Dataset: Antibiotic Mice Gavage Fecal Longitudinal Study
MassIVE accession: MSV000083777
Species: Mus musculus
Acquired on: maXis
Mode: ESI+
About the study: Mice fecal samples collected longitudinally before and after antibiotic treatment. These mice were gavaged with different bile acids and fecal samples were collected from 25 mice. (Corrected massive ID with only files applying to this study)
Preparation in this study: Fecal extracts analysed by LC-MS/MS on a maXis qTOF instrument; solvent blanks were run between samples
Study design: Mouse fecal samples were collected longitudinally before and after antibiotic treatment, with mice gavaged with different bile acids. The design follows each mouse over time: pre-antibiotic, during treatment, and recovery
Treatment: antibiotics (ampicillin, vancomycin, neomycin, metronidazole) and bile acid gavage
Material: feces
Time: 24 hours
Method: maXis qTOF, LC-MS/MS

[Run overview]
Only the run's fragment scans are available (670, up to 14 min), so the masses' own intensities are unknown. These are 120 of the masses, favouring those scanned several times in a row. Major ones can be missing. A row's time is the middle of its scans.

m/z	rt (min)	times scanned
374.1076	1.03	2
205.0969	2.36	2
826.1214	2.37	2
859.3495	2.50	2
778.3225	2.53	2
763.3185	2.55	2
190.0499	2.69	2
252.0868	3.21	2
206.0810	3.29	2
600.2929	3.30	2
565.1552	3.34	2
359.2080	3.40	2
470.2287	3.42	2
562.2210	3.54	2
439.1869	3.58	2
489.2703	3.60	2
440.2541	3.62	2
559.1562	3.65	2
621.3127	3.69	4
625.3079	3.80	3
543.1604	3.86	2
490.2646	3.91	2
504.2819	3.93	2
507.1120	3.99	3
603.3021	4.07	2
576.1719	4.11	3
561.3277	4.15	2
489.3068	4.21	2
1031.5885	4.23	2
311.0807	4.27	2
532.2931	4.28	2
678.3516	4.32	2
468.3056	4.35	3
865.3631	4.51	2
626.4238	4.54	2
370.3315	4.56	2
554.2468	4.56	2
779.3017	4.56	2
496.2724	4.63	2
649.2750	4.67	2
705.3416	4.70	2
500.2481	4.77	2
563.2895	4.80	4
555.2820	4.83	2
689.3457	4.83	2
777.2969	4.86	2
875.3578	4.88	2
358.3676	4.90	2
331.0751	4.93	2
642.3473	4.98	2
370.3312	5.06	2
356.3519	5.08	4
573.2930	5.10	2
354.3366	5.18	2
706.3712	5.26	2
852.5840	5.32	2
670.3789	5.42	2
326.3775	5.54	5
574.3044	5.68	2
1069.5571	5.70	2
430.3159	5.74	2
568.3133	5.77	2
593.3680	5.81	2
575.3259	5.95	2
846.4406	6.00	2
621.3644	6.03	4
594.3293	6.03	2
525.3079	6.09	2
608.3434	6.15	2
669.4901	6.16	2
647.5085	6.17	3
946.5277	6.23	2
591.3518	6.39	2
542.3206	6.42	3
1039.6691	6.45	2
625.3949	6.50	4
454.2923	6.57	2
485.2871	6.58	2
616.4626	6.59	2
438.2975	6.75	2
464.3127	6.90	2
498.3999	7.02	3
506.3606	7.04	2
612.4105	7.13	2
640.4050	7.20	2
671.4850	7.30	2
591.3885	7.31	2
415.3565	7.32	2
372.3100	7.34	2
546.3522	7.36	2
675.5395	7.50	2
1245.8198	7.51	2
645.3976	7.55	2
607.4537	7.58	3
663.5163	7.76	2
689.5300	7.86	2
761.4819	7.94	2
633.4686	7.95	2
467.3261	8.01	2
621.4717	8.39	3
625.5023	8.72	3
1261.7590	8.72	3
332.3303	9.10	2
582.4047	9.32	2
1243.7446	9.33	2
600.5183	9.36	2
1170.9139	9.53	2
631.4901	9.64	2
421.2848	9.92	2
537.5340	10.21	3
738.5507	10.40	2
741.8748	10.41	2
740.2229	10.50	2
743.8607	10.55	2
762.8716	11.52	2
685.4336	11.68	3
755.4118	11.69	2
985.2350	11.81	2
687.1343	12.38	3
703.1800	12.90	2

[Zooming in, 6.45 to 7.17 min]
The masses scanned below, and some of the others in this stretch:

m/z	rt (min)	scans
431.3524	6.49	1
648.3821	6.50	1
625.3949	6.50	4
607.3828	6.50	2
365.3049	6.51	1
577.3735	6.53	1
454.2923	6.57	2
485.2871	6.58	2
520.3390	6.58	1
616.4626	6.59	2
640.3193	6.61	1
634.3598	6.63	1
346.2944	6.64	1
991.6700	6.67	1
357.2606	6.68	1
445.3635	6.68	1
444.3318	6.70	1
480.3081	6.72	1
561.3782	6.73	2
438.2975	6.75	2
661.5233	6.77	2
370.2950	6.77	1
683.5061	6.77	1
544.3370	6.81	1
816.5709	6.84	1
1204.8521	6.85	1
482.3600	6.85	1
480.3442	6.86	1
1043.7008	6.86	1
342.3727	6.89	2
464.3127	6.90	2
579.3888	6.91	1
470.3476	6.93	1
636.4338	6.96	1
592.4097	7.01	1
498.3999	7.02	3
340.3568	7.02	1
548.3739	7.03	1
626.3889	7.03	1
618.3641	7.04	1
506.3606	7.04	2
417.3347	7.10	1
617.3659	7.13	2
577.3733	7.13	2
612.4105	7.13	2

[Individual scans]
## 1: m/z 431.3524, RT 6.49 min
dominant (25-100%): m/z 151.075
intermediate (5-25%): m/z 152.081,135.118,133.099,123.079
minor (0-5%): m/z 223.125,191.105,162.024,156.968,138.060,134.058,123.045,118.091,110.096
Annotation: Candidate ion formulas, none certain: C28H47O3+ 0.19.

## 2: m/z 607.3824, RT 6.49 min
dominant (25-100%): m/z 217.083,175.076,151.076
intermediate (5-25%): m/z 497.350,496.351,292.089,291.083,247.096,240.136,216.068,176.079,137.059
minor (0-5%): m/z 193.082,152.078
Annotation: Tentative composition C34H55O9+. A better scan would help confirm this.

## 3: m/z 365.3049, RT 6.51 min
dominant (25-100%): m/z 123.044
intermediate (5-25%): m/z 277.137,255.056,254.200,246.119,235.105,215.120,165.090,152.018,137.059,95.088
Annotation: Tentative composition C23H41O3+.
Structure candidates for C23H40O3 [M+H]+, most likely first:
  Hansfordiol A, CC(O)CCCCCCCCCCCCCCCc1cc(O)cc(O)c1 (11%)
  5-[(2R)-2-hydroxyheptadecyl]benzene-1,3-diol, CCCCCCCCCCCCCCCC(O)Cc1cc(O)cc(O)c1 (4%)
  5-[(12S)-12-hydroxyheptadecyl]benzene-1,3-diol, CCCCCC(O)CCCCCCCCCCCc1cc(O)cc(O)c1 (3%)
  Hansfordiol C, CCC(O)CCCCCCCCCCCCCCc1cc(O)cc(O)c1 (3%)
  not listed (79%)
Peak assignments:
  123.044 C7H7O2+
  137.059 C8H9O2+
  165.090 C10H13O2+

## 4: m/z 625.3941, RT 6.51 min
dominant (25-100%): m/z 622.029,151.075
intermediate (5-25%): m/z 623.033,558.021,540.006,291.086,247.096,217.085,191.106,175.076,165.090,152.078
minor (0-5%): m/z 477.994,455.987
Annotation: Ion C34H57O10+, likely [M+H]+ of C34H56O10; structure open.

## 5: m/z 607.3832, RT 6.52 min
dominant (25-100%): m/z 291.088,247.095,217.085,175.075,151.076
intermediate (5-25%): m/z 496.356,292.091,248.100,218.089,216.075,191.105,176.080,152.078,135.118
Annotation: Comes out with scan 4, and the two masses fit one molecule, C34H56O10, as [M+H]+ there and [M+H-H2O]+ here. So this ion is probably C34H55O9+.

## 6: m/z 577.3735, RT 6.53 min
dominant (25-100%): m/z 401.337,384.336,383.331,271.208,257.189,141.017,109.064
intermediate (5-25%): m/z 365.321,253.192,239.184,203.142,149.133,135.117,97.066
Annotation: Ion C33H53O8+, likely [M+H]+ of C33H52O8; structure open. Likely class: Steroids and steroid derivatives.
Peak assignments:
  109.064 C7H9O+
  135.117 C10H15+
  141.017 C6H5O4+
  203.142 C14H19O+
  257.189 C18H25O+
  365.321 C27H41+
  383.331 C27H43O+

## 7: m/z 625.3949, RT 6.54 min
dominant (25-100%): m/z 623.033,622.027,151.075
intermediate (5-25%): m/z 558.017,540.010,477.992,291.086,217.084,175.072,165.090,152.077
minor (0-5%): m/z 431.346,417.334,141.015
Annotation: Ion C34H57O10+, likely [M+H]+ of C34H56O10; structure open. Some main peaks are unassigned, so the spectrum may be mixed.

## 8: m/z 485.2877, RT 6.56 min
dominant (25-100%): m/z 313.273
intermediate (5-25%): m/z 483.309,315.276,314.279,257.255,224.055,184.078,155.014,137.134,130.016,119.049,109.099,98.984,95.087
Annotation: Likely the lipid LPG 16:0 (C22H45O9P, [M+H]+).
Peak assignments:
  98.984 H4O4P+
  119.049 C8H7O+
  313.273 C19H37O3+

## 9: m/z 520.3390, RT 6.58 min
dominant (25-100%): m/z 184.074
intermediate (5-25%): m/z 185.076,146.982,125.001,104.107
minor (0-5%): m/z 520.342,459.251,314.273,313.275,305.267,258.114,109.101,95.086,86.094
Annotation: A weak lead: LPC 18:2, C26H50NO7P, [M+H]+.
Peak assignments:
  104.107 C5H14NO+
  184.074 C5H15NO4P+
  520.342 C26H51NO7P+ precursor

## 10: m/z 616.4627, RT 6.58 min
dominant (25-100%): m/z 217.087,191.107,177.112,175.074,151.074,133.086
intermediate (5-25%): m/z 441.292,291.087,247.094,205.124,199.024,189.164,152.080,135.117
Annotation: The ion is C30H66NO11+. A better scan would help confirm this.

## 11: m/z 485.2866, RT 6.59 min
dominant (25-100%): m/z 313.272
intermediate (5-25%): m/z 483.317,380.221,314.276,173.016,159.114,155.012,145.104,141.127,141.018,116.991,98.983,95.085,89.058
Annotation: Likely the lipid LPG 16:0 (C22H45O9P, [M+H]+).
Peak assignments:
  95.085 C7H11+
  141.018 C6H5O4+
  141.127 C9H17O+
  313.272 C19H37O3+

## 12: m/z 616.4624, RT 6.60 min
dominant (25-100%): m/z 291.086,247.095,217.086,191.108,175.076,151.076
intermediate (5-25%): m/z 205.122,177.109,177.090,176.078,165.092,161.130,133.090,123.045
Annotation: [M+NH4]+ of C30H62O11; a weak lead is CCCCCCCCCCOCCOCCOCCOCCOCCOCCOCCOCCOCCOCCO or something close to it. Likely class: Organooxygen compounds. A better scan would help confirm this.
Peak assignments:
  123.045 C7H7O2+
  151.076 C9H11O2+
  177.090 C11H13O2+
  205.122 C13H17O2+
  217.086 C13H13O3+
  247.095 C14H15O4+

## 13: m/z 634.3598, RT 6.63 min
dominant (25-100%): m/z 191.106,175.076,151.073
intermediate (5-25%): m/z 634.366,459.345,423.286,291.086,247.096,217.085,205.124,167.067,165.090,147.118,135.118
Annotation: Ion C34H52NO10+, likely [M+NH4]+ of C34H48O10; structure open.
Peak assignments:
  135.118 C10H15+
  165.090 C10H13O2+
  175.076 C11H11O2+
  191.106 C12H15O2+
  217.085 C13H13O3+
  247.096 C14H15O4+
  291.086 C15H15O6+
  459.345 C29H47O4+

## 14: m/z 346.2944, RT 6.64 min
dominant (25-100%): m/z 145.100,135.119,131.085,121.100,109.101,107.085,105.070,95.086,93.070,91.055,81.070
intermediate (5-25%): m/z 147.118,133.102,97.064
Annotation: Fragments with one fitting formula: 131.085 C10H11+, 109.101 C8H13+, 107.085 C8H11+, 105.070 C8H9+, 95.086 C7H11+, 93.070 C7H9+, 91.055 C7H7+, 81.070 C6H9+. Possible markers: 91.055 (benzyl or tropylium). Candidate ion formulas, none certain: C19H40NO4+ 0.28.

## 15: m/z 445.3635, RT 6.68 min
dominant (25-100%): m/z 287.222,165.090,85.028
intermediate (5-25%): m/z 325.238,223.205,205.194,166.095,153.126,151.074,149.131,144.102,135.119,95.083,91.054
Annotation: Fragments with one fitting formula: 91.054 C7H7+, 85.028 C4H5O2+. Candidate ion formulas, none certain: C24H49N2O5+ 0.30.

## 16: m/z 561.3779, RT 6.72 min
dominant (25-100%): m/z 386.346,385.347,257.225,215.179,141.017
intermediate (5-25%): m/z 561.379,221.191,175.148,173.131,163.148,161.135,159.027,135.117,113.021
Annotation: Tentative composition C33H53O7+.
Peak assignments:
  135.117 C10H15+
  141.017 C6H5O4+
  163.148 C12H19+
  175.148 C13H19+
  215.179 C16H23+
  257.225 C19H29+
  385.347 C27H45O+
  561.379 C33H53O7+ precursor

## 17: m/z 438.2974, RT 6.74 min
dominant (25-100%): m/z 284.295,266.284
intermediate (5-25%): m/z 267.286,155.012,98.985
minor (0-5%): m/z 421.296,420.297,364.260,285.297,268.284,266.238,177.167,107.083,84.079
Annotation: A weak lead: LPE O-16:1, C21H44NO6P, [M+H]+. A better scan would help confirm this.
Peak assignments:
  98.985 H4O4P+
  266.284 C18H36N+
  284.295 C18H38NO+
  364.260 C18H39NO4P+ loss of C3H6O2

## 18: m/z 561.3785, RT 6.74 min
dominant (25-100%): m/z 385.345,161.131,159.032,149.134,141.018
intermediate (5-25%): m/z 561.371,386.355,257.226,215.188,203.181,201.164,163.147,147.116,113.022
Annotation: Tentative composition C33H53O7+.
Peak assignments:
  141.018 C6H5O4+
  147.116 C11H15+
  163.147 C12H19+
  201.164 C15H21+
  257.226 C19H29+
  385.345 C27H45O+
  386.355 C27H46O+•

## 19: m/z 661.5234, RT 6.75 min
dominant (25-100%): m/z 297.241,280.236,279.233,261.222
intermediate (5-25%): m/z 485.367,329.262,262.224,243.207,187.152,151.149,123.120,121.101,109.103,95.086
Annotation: Fragments with one fitting formula: 151.149 C11H19+, 121.101 C9H13+, 95.086 C7H11+.

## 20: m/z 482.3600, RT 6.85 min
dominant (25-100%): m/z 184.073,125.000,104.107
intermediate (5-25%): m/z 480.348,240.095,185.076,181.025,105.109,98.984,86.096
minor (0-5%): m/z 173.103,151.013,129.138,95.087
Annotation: Likely the lipid LPC O-16:0 (C24H52NO6P, [M+H]+).
Peak assignments:
  86.096 C5H12N+
  98.984 H4O4P+
  104.107 C5H14NO+
  125.000 C2H6O4P+
  184.073 C5H15NO4P+

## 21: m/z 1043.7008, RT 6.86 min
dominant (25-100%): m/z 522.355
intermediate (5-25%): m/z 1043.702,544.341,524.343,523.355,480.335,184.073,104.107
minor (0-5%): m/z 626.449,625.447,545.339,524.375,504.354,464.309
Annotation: The ion is C52H105N2O14P2+. A better scan would help confirm this. Some main peaks are unassigned, so the spectrum may be mixed.

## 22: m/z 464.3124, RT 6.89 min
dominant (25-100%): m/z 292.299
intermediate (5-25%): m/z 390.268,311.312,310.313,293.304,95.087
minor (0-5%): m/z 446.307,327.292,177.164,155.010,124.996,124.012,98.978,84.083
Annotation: A weak lead: LPE O-18:2, C23H46NO6P, [M+H]+. A better scan would help confirm this.
Peak assignments:
  155.010 C3H8O5P+
  292.299 C20H38N+

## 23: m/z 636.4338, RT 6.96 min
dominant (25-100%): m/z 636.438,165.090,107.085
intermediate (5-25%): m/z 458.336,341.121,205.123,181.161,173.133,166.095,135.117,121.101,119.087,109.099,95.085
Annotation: Fragments with one fitting formula: 135.117 C10H15+, 121.101 C9H13+, 107.085 C8H11+, 95.085 C7H11+.

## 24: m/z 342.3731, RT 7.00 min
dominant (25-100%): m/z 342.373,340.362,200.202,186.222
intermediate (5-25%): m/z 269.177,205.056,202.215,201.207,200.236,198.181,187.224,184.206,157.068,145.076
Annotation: Tentative composition C22H48NO+. This spectrum alone may not be enough to confirm it.

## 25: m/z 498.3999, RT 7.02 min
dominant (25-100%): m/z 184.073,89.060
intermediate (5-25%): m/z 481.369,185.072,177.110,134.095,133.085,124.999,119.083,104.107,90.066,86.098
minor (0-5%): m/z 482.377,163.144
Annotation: Fragments with one fitting formula: 104.107 C5H14NO+, 89.060 C4H9O2+. Possible markers: 89.060 (polyethylene glycol unit).

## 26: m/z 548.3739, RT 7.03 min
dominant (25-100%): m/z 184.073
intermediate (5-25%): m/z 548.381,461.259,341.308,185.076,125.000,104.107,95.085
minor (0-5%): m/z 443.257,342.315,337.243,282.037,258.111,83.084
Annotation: Fragments with one fitting formula: 104.107 C5H14NO+, 95.085 C7H11+. Possible markers: 104.107 (choline).

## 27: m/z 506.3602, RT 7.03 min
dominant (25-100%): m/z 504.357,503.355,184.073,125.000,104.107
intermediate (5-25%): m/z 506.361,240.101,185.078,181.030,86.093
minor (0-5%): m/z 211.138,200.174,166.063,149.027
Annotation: Likely the lipid LPC O-18:2 (C26H52NO6P, [M+H]+). A better scan would help confirm this.
Peak assignments:
  104.107 C5H14NO+
  125.000 C2H6O4P+
  184.073 C5H15NO4P+

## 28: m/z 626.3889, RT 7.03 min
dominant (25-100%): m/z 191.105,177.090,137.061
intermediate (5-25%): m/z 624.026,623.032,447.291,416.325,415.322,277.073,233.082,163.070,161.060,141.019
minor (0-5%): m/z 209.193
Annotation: Tentative composition C33H56NO10+. A better scan would help confirm this.
Peak assignments:
  141.019 C6H5O4+
  161.060 C10H9O2+
  177.090 C11H13O2+
  191.105 C12H15O2+
  415.322 C27H43O3+

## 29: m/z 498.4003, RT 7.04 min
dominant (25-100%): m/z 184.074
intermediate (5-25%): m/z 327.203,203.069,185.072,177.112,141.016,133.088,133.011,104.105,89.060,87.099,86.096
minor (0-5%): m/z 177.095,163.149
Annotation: Fragments with one fitting formula: 89.060 C4H9O2+, 86.096 C5H12N+. Possible markers: 89.060 (polyethylene glycol unit).

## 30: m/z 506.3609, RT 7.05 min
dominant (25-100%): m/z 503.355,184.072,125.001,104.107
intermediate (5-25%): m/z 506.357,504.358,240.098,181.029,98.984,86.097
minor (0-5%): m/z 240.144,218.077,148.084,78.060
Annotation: A weak lead: LPC O-18:2, C26H52NO6P, [M+H]+.
Peak assignments:
  86.097 C5H12N+
  98.984 H4O4P+
  104.107 C5H14NO+
  184.072 C5H15NO4P+
  240.098 C8H19NO5P+
  506.357 C26H53NO6P+ precursor

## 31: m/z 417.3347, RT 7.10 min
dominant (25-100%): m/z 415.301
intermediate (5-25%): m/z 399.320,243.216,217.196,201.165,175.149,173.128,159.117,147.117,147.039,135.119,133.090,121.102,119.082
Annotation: Tentative composition C27H45O3+. Some main peaks are unassigned, so the spectrum may be mixed.

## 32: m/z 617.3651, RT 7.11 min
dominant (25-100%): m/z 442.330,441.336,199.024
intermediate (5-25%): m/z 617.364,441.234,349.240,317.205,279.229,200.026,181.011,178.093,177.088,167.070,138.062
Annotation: Tentative composition C33H54NaO9+.
Peak assignments:
  167.070 C9H11O3+
  177.088 C9H14NaO2+
  181.011 C6H6NaO5+
  199.024 C8H7O6+
  279.229 C16H32NaO2+
  441.336 C29H45O3+
  617.364 C33H54NaO9+ precursor

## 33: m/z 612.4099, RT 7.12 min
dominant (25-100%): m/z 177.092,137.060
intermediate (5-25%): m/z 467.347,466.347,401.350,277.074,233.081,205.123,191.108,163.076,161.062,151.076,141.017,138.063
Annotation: Ion C33H58NO9+, likely [M+NH4]+ of C33H54O9; structure open.

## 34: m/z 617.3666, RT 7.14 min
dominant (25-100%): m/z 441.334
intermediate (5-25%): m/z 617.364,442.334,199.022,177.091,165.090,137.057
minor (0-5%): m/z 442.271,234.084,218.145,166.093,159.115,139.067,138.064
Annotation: Comes out with scan 33, and the two masses fit one molecule, C33H54O9, as [M+NH4]+ there and [M+Na]+ here. The ion is then C33H54NaO9+.
Peak assignments:
  137.057 C6H10NaO2+
  165.090 C10H13O2+
  177.091 C11H13O2+
  441.334 C27H46NaO3+
  617.364 C33H54NaO9+ precursor

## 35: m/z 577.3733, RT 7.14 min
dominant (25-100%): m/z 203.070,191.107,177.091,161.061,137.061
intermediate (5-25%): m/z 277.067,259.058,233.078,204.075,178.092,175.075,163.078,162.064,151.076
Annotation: Elutes with scan 33, and the two masses fit one molecule, C33H54O9, as [M+NH4]+ there and [M+H-H2O]+ here. Going by this scan only: Fragments with one fitting formula: 151.076 C9H11O2+.

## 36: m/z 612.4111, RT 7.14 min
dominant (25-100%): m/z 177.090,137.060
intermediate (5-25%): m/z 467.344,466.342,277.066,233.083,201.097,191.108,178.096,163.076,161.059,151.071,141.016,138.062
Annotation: Tentative composition C33H58NO9+. A better scan would help confirm this.
Peak assignments:
  137.060 C8H9O2+
  161.059 C10H9O2+
  177.090 C11H13O2+

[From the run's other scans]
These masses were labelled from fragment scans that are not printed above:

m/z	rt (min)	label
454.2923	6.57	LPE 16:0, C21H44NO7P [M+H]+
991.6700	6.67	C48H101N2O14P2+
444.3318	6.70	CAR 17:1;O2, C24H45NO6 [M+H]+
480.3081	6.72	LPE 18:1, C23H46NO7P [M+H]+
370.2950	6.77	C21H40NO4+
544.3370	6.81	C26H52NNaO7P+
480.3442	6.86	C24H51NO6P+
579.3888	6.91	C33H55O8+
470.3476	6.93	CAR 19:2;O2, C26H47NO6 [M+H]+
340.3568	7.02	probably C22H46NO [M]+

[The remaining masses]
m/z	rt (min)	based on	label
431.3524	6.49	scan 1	unknown
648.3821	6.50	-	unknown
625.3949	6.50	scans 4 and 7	probably C34H56O10 [M+H]+
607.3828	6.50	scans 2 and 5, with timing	probably [M+H-H2O]+ of the molecule that gives 625.3949 (C34H56O10)
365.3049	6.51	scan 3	tentatively C23H41O3+
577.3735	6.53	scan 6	probably C33H52O8 [M+H]+
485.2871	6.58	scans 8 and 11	likely LPG 16:0, C22H45O9P [M+H]+
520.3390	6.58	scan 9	tentatively LPC 18:2, C26H50NO7P [M+H]+
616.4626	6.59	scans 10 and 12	tentatively CCCCCCCCCCOCCOCCOCCOCCOCCOCCOCCOCCOCCOCCO or an isomer, C30H62O11 [M+NH4]+, usually a lab contaminant
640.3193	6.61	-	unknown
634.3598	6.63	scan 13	probably C34H48O10 [M+NH4]+
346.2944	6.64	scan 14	unknown
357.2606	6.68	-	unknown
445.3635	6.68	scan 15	unknown
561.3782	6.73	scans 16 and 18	tentatively C33H53O7+
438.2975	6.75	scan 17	tentatively LPE O-16:1, C21H44NO6P [M+H]+
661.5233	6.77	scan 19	unknown
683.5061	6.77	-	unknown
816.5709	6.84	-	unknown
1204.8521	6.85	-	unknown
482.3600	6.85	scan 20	likely LPC O-16:0, C24H52NO6P [M+H]+
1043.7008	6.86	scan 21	probably C52H105N2O14P2+ (the spectrum may be mixed)
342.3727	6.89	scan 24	tentatively C22H48NO+
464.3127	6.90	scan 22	tentatively LPE O-18:2, C23H46NO6P [M+H]+
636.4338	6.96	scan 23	unknown
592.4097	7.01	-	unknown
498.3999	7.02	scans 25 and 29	unknown
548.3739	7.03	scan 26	unknown
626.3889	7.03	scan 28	tentatively C33H56NO10+
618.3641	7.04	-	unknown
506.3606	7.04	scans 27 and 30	likely LPC O-18:2, C26H52NO6P [M+H]+
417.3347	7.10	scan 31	tentatively C27H45O3+ (the spectrum may be mixed)
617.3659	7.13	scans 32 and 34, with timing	probably [M+Na]+ of the molecule that gives 612.4105 (C33H54O9)
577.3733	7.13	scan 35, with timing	probably [M+H-H2O]+ of the molecule that gives 612.4105 (C33H54O9)
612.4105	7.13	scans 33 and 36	probably C33H54O9 [M+NH4]+

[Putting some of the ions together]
- At 6.50 min, 2 masses probably come from one molecule, C34H56O10: 625.3949 [M+H]+ and 607.3828 [M+H-H2O]+.
- At 7.13 min, 3 masses probably come from one molecule, C33H54O9: 612.4105 [M+NH4]+, 617.3659 [M+Na]+ and 577.3733 [M+H-H2O]+.